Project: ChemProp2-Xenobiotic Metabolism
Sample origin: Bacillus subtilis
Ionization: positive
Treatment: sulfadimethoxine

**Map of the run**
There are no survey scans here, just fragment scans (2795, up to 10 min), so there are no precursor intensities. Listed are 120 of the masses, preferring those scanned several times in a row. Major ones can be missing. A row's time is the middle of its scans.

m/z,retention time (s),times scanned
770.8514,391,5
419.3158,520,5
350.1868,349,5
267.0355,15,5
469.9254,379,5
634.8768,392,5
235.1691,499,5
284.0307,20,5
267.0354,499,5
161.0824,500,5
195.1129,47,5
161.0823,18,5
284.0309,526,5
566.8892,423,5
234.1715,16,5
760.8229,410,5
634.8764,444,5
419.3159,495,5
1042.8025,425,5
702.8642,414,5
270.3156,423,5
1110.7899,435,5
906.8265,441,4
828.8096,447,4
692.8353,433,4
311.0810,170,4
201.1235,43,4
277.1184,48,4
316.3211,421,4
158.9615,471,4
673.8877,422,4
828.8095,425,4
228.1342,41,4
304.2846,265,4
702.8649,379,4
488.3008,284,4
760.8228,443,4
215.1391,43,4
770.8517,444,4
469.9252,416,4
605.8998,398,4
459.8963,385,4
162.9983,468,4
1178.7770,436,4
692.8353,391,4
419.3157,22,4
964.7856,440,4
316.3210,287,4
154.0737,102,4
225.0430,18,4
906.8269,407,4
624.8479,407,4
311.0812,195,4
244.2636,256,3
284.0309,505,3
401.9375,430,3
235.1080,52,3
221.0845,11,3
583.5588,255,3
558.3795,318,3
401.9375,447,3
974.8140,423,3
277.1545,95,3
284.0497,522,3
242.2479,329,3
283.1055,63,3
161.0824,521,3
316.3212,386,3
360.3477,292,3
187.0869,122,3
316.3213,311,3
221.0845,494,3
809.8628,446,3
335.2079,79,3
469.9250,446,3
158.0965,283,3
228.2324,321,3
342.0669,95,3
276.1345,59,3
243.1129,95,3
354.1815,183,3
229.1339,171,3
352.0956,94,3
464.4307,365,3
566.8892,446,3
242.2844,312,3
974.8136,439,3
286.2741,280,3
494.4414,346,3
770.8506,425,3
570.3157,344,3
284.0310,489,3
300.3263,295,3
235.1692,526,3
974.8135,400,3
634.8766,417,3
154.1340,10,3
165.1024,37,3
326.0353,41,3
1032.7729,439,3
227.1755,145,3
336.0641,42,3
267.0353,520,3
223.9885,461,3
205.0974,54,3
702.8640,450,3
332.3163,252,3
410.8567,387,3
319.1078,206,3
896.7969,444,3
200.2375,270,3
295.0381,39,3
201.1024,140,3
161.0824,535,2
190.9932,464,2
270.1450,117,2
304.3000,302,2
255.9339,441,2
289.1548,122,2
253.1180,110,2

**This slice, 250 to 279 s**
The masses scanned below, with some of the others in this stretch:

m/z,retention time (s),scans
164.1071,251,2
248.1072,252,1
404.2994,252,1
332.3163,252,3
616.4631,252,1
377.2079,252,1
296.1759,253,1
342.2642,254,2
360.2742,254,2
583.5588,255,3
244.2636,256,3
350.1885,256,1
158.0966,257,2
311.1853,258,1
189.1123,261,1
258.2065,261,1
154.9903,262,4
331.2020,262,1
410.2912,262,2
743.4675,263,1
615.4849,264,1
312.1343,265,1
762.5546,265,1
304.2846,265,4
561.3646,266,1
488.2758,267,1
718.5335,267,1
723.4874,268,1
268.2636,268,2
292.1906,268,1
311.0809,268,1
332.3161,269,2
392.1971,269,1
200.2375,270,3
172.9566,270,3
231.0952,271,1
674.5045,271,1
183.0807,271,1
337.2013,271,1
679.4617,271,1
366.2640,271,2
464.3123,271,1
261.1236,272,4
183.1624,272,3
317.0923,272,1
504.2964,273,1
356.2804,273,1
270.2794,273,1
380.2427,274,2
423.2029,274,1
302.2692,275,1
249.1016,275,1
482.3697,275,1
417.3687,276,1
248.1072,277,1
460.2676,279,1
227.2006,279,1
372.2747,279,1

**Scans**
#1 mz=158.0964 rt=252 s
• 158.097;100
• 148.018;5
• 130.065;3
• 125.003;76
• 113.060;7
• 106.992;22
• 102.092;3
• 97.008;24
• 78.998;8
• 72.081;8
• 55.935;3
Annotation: Tentative composition C11H12N+. May be an in-source fragment. Much of the strong signal is not assigned to this ion.

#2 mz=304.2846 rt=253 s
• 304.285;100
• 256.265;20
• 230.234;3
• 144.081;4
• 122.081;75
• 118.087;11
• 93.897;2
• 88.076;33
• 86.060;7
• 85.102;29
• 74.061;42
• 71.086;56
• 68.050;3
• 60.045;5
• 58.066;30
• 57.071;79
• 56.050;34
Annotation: Ion C17H38NO3+, likely [M+H]+ of C17H37NO3; structure open. Likely class: Organonitrogen compounds.
Ranked candidates for C17H37NO3 [M+H]+:
N,N-bis(2-hydroxyethyl)tridecan-1-amine oxide, CCCCCCCCCCCCC[N+]([O-])(CCO)CCO, p=0.49
not listed, p=0.51
Peaks:
56.050 = C3H6N+
57.071 = C4H9+
58.066 = C3H8N+
60.045 = C2H6NO+
71.086 = C5H11+
74.061 = C3H8NO+
85.102 = C6H13+
86.060 = C4H8NO+
88.076 = C4H10NO+
118.087 = C5H12NO2+ (loss of C12H26O)
122.081 = C4H12NO3+ (loss of C13H26)
256.265 = C16H34NO+ (loss of CH4O2)
304.285 = precursor

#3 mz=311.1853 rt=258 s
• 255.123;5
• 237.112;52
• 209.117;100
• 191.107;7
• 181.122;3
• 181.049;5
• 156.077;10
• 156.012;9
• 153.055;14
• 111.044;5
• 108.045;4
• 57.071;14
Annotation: Ion C17H27O5+, likely [M+H]+ of C17H26O5; structure open.
Peaks:
57.071 = C4H9+
111.044 = C6H7O2+
153.055 = C8H9O3+ (loss of C9H18O2)
181.049 = C9H9O4+ (loss of C8H18O)
191.107 = C12H15O2+ (loss of C5H12O3)
209.117 = C12H17O3+ (loss of C5H10O2)
237.112 = C13H17O4+ (loss of C4H10O)
255.123 = C13H19O5+ (loss of C4H8)

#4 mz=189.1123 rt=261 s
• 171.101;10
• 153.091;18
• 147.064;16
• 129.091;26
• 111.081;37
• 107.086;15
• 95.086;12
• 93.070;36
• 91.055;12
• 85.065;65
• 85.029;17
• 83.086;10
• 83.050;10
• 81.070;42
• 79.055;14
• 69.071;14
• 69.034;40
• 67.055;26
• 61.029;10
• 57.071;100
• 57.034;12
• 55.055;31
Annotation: Ion formula C9H17O4+; adduct and structure open.
Peaks:
55.055 = C4H7+ (loss of C5H10O4)
57.034 = C3H5O+ (loss of C6H12O3)
57.071 = C4H9+ (loss of C5H8O4)
61.029 = C2H5O2+ (loss of C7H12O2)
67.055 = C5H7+ (loss of C4H10O4)
69.034 = C4H5O+ (loss of C5H12O3)
69.071 = C5H9+ (loss of C4H8O4)
79.055 = C6H7+
81.070 = C6H9+ (loss of C3H8O4)
83.050 = C5H7O+ (loss of C4H10O3)
83.086 = C6H11+ (loss of C3H6O4)
85.029 = C4H5O2+ (loss of C5H12O2)
85.065 = C5H9O+ (loss of C4H8O3)
91.055 = C7H7+
93.070 = C7H9+
95.086 = C7H11+ (loss of C2H6O4)
107.086 = C8H11+
111.081 = C7H11O+ (loss of C2H6O3)
129.091 = C7H13O2+ (loss of C2H4O2)
153.091 = C9H13O2+ (loss of 2 H2O)
171.101 = C9H15O3+ (loss of H2O)

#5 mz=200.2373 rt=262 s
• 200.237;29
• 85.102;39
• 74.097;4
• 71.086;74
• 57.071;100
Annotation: Ion formula C13H30N+; adduct and structure open. Likely class: Organonitrogen compounds.
Peaks:
57.071 = C4H9+ (loss of C9H21N)
71.086 = C5H11+ (loss of C8H19N)
74.097 = C4H12N+ (loss of C9H18)
85.102 = C6H13+ (loss of C7H17N)
200.237 = precursor

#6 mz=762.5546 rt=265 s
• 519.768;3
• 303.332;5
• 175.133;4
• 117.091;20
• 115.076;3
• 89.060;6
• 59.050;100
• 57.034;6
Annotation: Low-mass fragments fit 117.091 C6H13O2+, 89.060 C4H9O2+.

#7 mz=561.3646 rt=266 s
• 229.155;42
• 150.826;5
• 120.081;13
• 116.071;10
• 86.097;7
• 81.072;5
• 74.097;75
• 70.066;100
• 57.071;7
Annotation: Low-mass fragments fit 120.081 C8H10N+, 116.071 C5H10NO2+, 86.097 C5H12N+.

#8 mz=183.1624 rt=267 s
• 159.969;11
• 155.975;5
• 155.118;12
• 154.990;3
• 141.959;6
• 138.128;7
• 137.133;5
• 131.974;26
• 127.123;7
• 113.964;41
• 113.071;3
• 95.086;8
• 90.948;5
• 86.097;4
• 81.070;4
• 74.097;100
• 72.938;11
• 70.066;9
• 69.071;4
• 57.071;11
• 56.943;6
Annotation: Low-mass fragments fit 138.128 C9H16N+, 137.133 C10H17+, 127.123 C7H15N2+.

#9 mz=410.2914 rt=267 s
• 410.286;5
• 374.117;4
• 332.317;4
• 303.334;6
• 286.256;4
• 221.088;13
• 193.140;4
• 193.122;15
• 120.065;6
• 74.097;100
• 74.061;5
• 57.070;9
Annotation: A weak lead: FA 19:2 amide of aspartic acid, C23H39NO5, [M+H]+. This scan alone may not settle the call.
Peaks:
57.070 = C4H9+
74.061 = C3H8NO+
74.097 = C4H12N+
120.065 = C4H10NO3+
410.286 = precursor

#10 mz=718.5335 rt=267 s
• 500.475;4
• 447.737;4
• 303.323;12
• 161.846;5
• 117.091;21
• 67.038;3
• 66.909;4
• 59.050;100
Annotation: Ion C35H76NO13+, likely [M+NH4]+ of C35H72O13; structure open.
Ranked candidates for C35H72O13 [M+NH4]+:
CC(O)COC(C)COC(C)COC(C)COC(C)COC(C)COC(C)COC(C)COC(C)COC(C)COC(C)COCCO (in silico), p=0.11
CC(CO)OCC(C)OCC(C)OCC(C)OCC(C)OCC(C)OCC(C)OCC(C)OCC(C)OCC(C)OCC(C)OCCO (in silico), p=0.09
not listed, p=0.80
Peaks:
59.050 = C3H7O+
117.091 = C6H13O2+

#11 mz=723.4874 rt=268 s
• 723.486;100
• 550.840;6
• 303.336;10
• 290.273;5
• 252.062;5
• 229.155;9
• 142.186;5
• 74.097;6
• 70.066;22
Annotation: Comes out with scan 10, and together they fit one molecule, C35H72O13, as [M+NH4]+ there and [M+Na]+ here. Without that clue: Low-mass fragments fit 74.097 C4H12N+, 70.066 C4H8N+. Possible markers: 70.066 (proline immonium).

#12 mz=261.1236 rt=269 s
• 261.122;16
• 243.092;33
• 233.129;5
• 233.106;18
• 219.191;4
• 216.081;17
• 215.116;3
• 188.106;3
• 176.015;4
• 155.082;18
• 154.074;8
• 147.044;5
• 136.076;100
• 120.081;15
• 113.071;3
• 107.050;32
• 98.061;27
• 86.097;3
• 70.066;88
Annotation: [M+H]+ of C14H16N2O3; probably cyclo(tyrosyl-prolyl), O=C1NC(Cc2ccc(O)cc2)C(=O)N2CCCC12 or a near isomer. Likely class: Carboxylic acids and derivatives.
Peaks:
70.066 = C4H8N+ (loss of C10H9NO3)
98.061 = C5H8NO+ (loss of C9H9NO2)
107.050 = C7H7O+ (loss of C7H10N2O2)
120.081 = C8H10N+ (loss of C6H7NO3)
136.076 = C8H10NO+ (loss of C6H7NO2)
147.044 = C9H7O2+ (loss of C5H10N2O)
155.082 = C7H11N2O2+ (loss of C7H6O)
233.106 = C13H15NO3+•
233.129 = C13H17N2O2+ (loss of CO)
261.122 = precursor

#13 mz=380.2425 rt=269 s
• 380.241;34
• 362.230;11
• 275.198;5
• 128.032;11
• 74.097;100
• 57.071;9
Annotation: Ion C19H35NNaO5+, likely [M+Na]+ of C19H35NO5; structure open.
Ranked candidates for C19H35NO5 [M+Na]+:
CCCCCCCCCCCCCC(=O)CC(=O)NC(CO)C(=O)O (in silico), p=0.09
CCCCCCCC(=O)CCCCCCCC(=O)NC(CO)C(=O)O (in silico), p=0.05
N-(2,3-dihydroxypropanoyl)-N-octanoyloctanamide, CCCCCCCC(=O)N(C(=O)CCCCCCC)C(=O)C(O)CO, p=0.03
not listed, p=0.83
Peaks:
57.071 = C4H9+
74.097 = C4H12N+
128.032 = C3H7NNaO3+
275.198 = C16H28NaO2+ (loss of C3H7NO3)
362.230 = C19H33NNaO4+ (loss of H2O)
380.241 = precursor

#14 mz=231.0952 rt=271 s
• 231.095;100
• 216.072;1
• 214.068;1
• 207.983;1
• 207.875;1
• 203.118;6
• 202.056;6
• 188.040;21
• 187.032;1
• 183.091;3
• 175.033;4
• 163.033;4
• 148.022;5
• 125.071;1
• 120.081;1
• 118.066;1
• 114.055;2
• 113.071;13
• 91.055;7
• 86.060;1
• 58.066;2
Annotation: Precursor loses CH4S to 183.091, C4H8 to 175.033, C5H8 to 163.033. Low-mass fragments fit 120.081 C8H10N+, 118.066 C8H8N+, 91.055 C7H7+, 58.066 C3H8N+. Possible markers: 91.055 (benzyl or tropylium).

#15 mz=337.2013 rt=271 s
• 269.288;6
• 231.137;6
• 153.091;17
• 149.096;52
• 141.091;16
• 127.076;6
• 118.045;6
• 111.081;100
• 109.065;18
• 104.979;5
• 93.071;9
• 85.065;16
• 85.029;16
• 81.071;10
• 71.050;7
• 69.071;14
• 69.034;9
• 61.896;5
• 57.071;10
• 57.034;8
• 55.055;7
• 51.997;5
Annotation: Tentative composition C19H29O5+.
Peaks:
55.055 = C4H7+
57.034 = C3H5O+
57.071 = C4H9+
69.034 = C4H5O+
69.071 = C5H9+
71.050 = C4H7O+
81.071 = C6H9+
85.029 = C4H5O2+
85.065 = C5H9O+
93.071 = C7H9+
109.065 = C7H9O+
111.081 = C7H11O+
127.076 = C7H11O2+
141.091 = C8H13O2+ (loss of C11H16O3)
149.096 = C10H13O+ (loss of C9H16O4)
153.091 = C9H13O2+ (loss of C10H16O3)

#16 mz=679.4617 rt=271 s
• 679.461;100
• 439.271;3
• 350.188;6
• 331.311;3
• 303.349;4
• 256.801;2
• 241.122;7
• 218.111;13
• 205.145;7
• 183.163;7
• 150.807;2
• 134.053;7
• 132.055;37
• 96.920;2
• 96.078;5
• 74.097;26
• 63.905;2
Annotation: Ion formula C33H68NaO12+; adduct and structure open. Another ion of the same compound would help confirm this.

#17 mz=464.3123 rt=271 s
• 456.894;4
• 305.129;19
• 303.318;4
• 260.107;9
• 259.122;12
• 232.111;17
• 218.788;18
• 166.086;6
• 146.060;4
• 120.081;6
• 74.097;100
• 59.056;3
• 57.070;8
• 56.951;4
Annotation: Low-mass fragments fit 120.081 C8H10N+, 57.070 C4H9+.

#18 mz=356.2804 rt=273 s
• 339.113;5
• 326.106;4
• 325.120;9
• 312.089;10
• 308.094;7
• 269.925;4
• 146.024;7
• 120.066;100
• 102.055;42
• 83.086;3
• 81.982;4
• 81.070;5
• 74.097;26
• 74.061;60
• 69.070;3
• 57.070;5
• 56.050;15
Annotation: A weak lead: FA 16:1 amide of threonine, C20H37NO4, [M+H]+.
Peaks:
56.050 = C3H6N+
57.070 = C4H9+
74.061 = C3H8NO+
74.097 = C4H12N+
81.070 = C6H9+
102.055 = C4H8NO2+
120.066 = C4H10NO3+

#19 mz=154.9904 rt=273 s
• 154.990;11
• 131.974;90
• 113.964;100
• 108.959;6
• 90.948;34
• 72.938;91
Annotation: Reads as inorganic or metal-containing ion.

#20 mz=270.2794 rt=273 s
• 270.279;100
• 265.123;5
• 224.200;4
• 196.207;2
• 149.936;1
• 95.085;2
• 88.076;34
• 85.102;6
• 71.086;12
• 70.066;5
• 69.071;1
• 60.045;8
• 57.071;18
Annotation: Tentatively 4-tridecylmorpholine, CCCCCCCCCCCCCN1CCOCC1 or a related isomer (C17H35NO, [M+H]+).
Peaks:
57.071 = C4H9+
60.045 = C2H6NO+
69.071 = C5H9+
70.066 = C4H8N+
71.086 = C5H11+ (loss of C12H25NO)
85.102 = C6H13+ (loss of C11H23NO)
88.076 = C4H10NO+ (loss of C13H26)
95.085 = C7H11+
196.207 = C13H26N+ (loss of C4H10O)
270.279 = precursor

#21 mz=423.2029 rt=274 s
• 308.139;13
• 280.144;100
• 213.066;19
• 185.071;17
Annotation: Tentatively CC(C)CC(NC(=O)c1cc2c(cn1)[nH]c1ccccc12)C(=O)N1CCCC1C(=O)O or a related isomer (C23H26N4O4, [M+H]+). Likely class: Carboxylic acids and derivatives.
Peaks:
185.071 = C11H9N2O+
213.066 = C12H9N2O2+
280.144 = C17H18N3O+ (loss of C6H9NO3)
308.139 = C18H18N3O2+ (loss of C5H9NO2)

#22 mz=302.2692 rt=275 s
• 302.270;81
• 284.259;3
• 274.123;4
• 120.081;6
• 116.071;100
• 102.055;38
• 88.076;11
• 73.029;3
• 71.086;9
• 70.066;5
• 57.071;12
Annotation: [M+H]+ of C17H35NO3; probably CCCCCCCCCCCCCNC(C(=O)O)C(C)O or a near isomer.
Peaks:
57.071 = C4H9+
70.066 = C4H8N+
71.086 = C5H11+
88.076 = C4H10NO+
102.055 = C4H8NO2+
116.071 = C5H10NO2+ (loss of C12H26O)
120.081 = C8H10N+
302.270 = precursor

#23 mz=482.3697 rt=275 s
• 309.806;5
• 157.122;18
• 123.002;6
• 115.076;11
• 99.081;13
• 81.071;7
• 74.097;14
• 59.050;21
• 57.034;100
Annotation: Ion C24H52NO8+, likely [M+NH4]+ of C24H48O8; structure open. Likely class: Organooxygen compounds.
Ranked candidates for C24H48O8 [M+NH4]+:
C=CCOCC(C)OCC(C)OCC(C)OCC(C)OCC(C)OCC(C)OCC(C)O (in silico), p=0.22
not listed, p=0.78
Peaks:
57.034 = C3H5O+
59.050 = C3H7O+
81.071 = C6H9+
99.081 = C6H11O+
115.076 = C6H11O2+
157.122 = C9H17O2+

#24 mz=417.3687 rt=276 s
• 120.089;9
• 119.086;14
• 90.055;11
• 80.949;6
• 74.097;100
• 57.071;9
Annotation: Low-mass fragments fit 119.086 C9H11+, 90.055 C3H8NO2+.

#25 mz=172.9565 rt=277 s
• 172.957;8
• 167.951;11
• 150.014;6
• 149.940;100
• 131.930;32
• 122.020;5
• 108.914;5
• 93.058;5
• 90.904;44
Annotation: Reads as inorganic or metal-containing ion.

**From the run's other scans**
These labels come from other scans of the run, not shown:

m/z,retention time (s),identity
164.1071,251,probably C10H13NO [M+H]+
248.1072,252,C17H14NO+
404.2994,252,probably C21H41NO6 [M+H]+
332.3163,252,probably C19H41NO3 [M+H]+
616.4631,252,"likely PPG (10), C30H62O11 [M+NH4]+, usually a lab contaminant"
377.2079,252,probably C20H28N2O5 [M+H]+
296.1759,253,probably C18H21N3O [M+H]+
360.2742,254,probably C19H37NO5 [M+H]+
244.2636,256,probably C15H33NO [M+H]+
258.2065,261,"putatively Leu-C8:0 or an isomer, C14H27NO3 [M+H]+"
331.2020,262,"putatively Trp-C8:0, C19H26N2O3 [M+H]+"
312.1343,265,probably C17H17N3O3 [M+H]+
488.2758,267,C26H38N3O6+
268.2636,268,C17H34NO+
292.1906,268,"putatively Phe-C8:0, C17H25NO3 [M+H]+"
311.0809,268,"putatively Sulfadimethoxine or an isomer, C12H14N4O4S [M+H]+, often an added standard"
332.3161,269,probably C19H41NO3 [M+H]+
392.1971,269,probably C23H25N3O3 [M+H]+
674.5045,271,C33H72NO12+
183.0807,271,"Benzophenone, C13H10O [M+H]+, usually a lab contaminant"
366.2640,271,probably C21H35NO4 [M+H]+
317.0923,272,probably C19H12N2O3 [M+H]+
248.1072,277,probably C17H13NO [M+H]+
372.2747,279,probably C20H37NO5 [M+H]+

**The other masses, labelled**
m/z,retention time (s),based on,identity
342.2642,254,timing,probably [M+H-H2O]+ of the molecule that gives 360.2742 (C19H37NO5)
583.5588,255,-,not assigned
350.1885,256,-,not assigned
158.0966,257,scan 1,tentatively C11H12N+ (the spectrum may be mixed)
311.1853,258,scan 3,probably C17H26O5 [M+H]+
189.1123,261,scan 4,C9H17O4+
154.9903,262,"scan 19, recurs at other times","probably an inorganic or metal-containing ion (perhaps background, or a peak's tail)"
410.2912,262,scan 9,"tentatively FA 19:2 amide of aspartic acid, C23H39NO5 [M+H]+"
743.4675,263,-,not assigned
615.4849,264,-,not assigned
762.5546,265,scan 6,not assigned
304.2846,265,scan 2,probably C17H37NO3 [M+H]+
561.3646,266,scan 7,not assigned
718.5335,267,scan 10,probably C35H72O13 [M+NH4]+
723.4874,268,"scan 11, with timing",probably [M+Na]+ of the molecule that gives 718.5335 (C35H72O13)
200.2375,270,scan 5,C13H30N+
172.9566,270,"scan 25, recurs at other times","probably an inorganic or metal-containing ion (perhaps background, or a peak's tail)"
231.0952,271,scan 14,not assigned
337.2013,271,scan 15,tentatively C19H29O5+
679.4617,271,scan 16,probably C33H68NaO12+
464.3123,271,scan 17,not assigned
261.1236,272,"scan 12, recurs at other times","likely cyclo(tyrosyl-prolyl) or an isomer, C14H16N2O3 [M+H]+ (perhaps background, or a peak's tail)"
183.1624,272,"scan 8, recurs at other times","not assigned (perhaps background, or a peak's tail)"
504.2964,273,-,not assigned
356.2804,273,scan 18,"tentatively FA 16:1 amide of threonine, C20H37NO4 [M+H]+"
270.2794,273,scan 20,"tentatively 4-tridecylmorpholine or an isomer, C17H35NO [M+H]+, usually a lab contaminant"
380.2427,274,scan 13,probably C19H35NO5 [M+Na]+
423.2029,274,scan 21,"tentatively CC(C)CC(NC(=O)c1cc2c(cn1)[nH]c1ccccc12)C(=O)N1CCCC1C(=O)O or an isomer, C23H26N4O4 [M+H]+"
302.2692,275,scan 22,"likely CCCCCCCCCCCCCNC(C(=O)O)C(C)O or an isomer, C17H35NO3 [M+H]+"
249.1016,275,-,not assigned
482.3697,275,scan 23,probably C24H48O8 [M+NH4]+
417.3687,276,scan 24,not assigned
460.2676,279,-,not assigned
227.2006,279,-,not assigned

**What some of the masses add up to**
- At 254 s, 2 masses probably come from one molecule, C19H37NO5: 360.2742 [M+H]+ and 342.2642 [M+H-H2O]+.
- At 267 s, 2 masses probably come from one molecule, C35H72O13: 718.5335 [M+NH4]+ and 723.4874 [M+Na]+.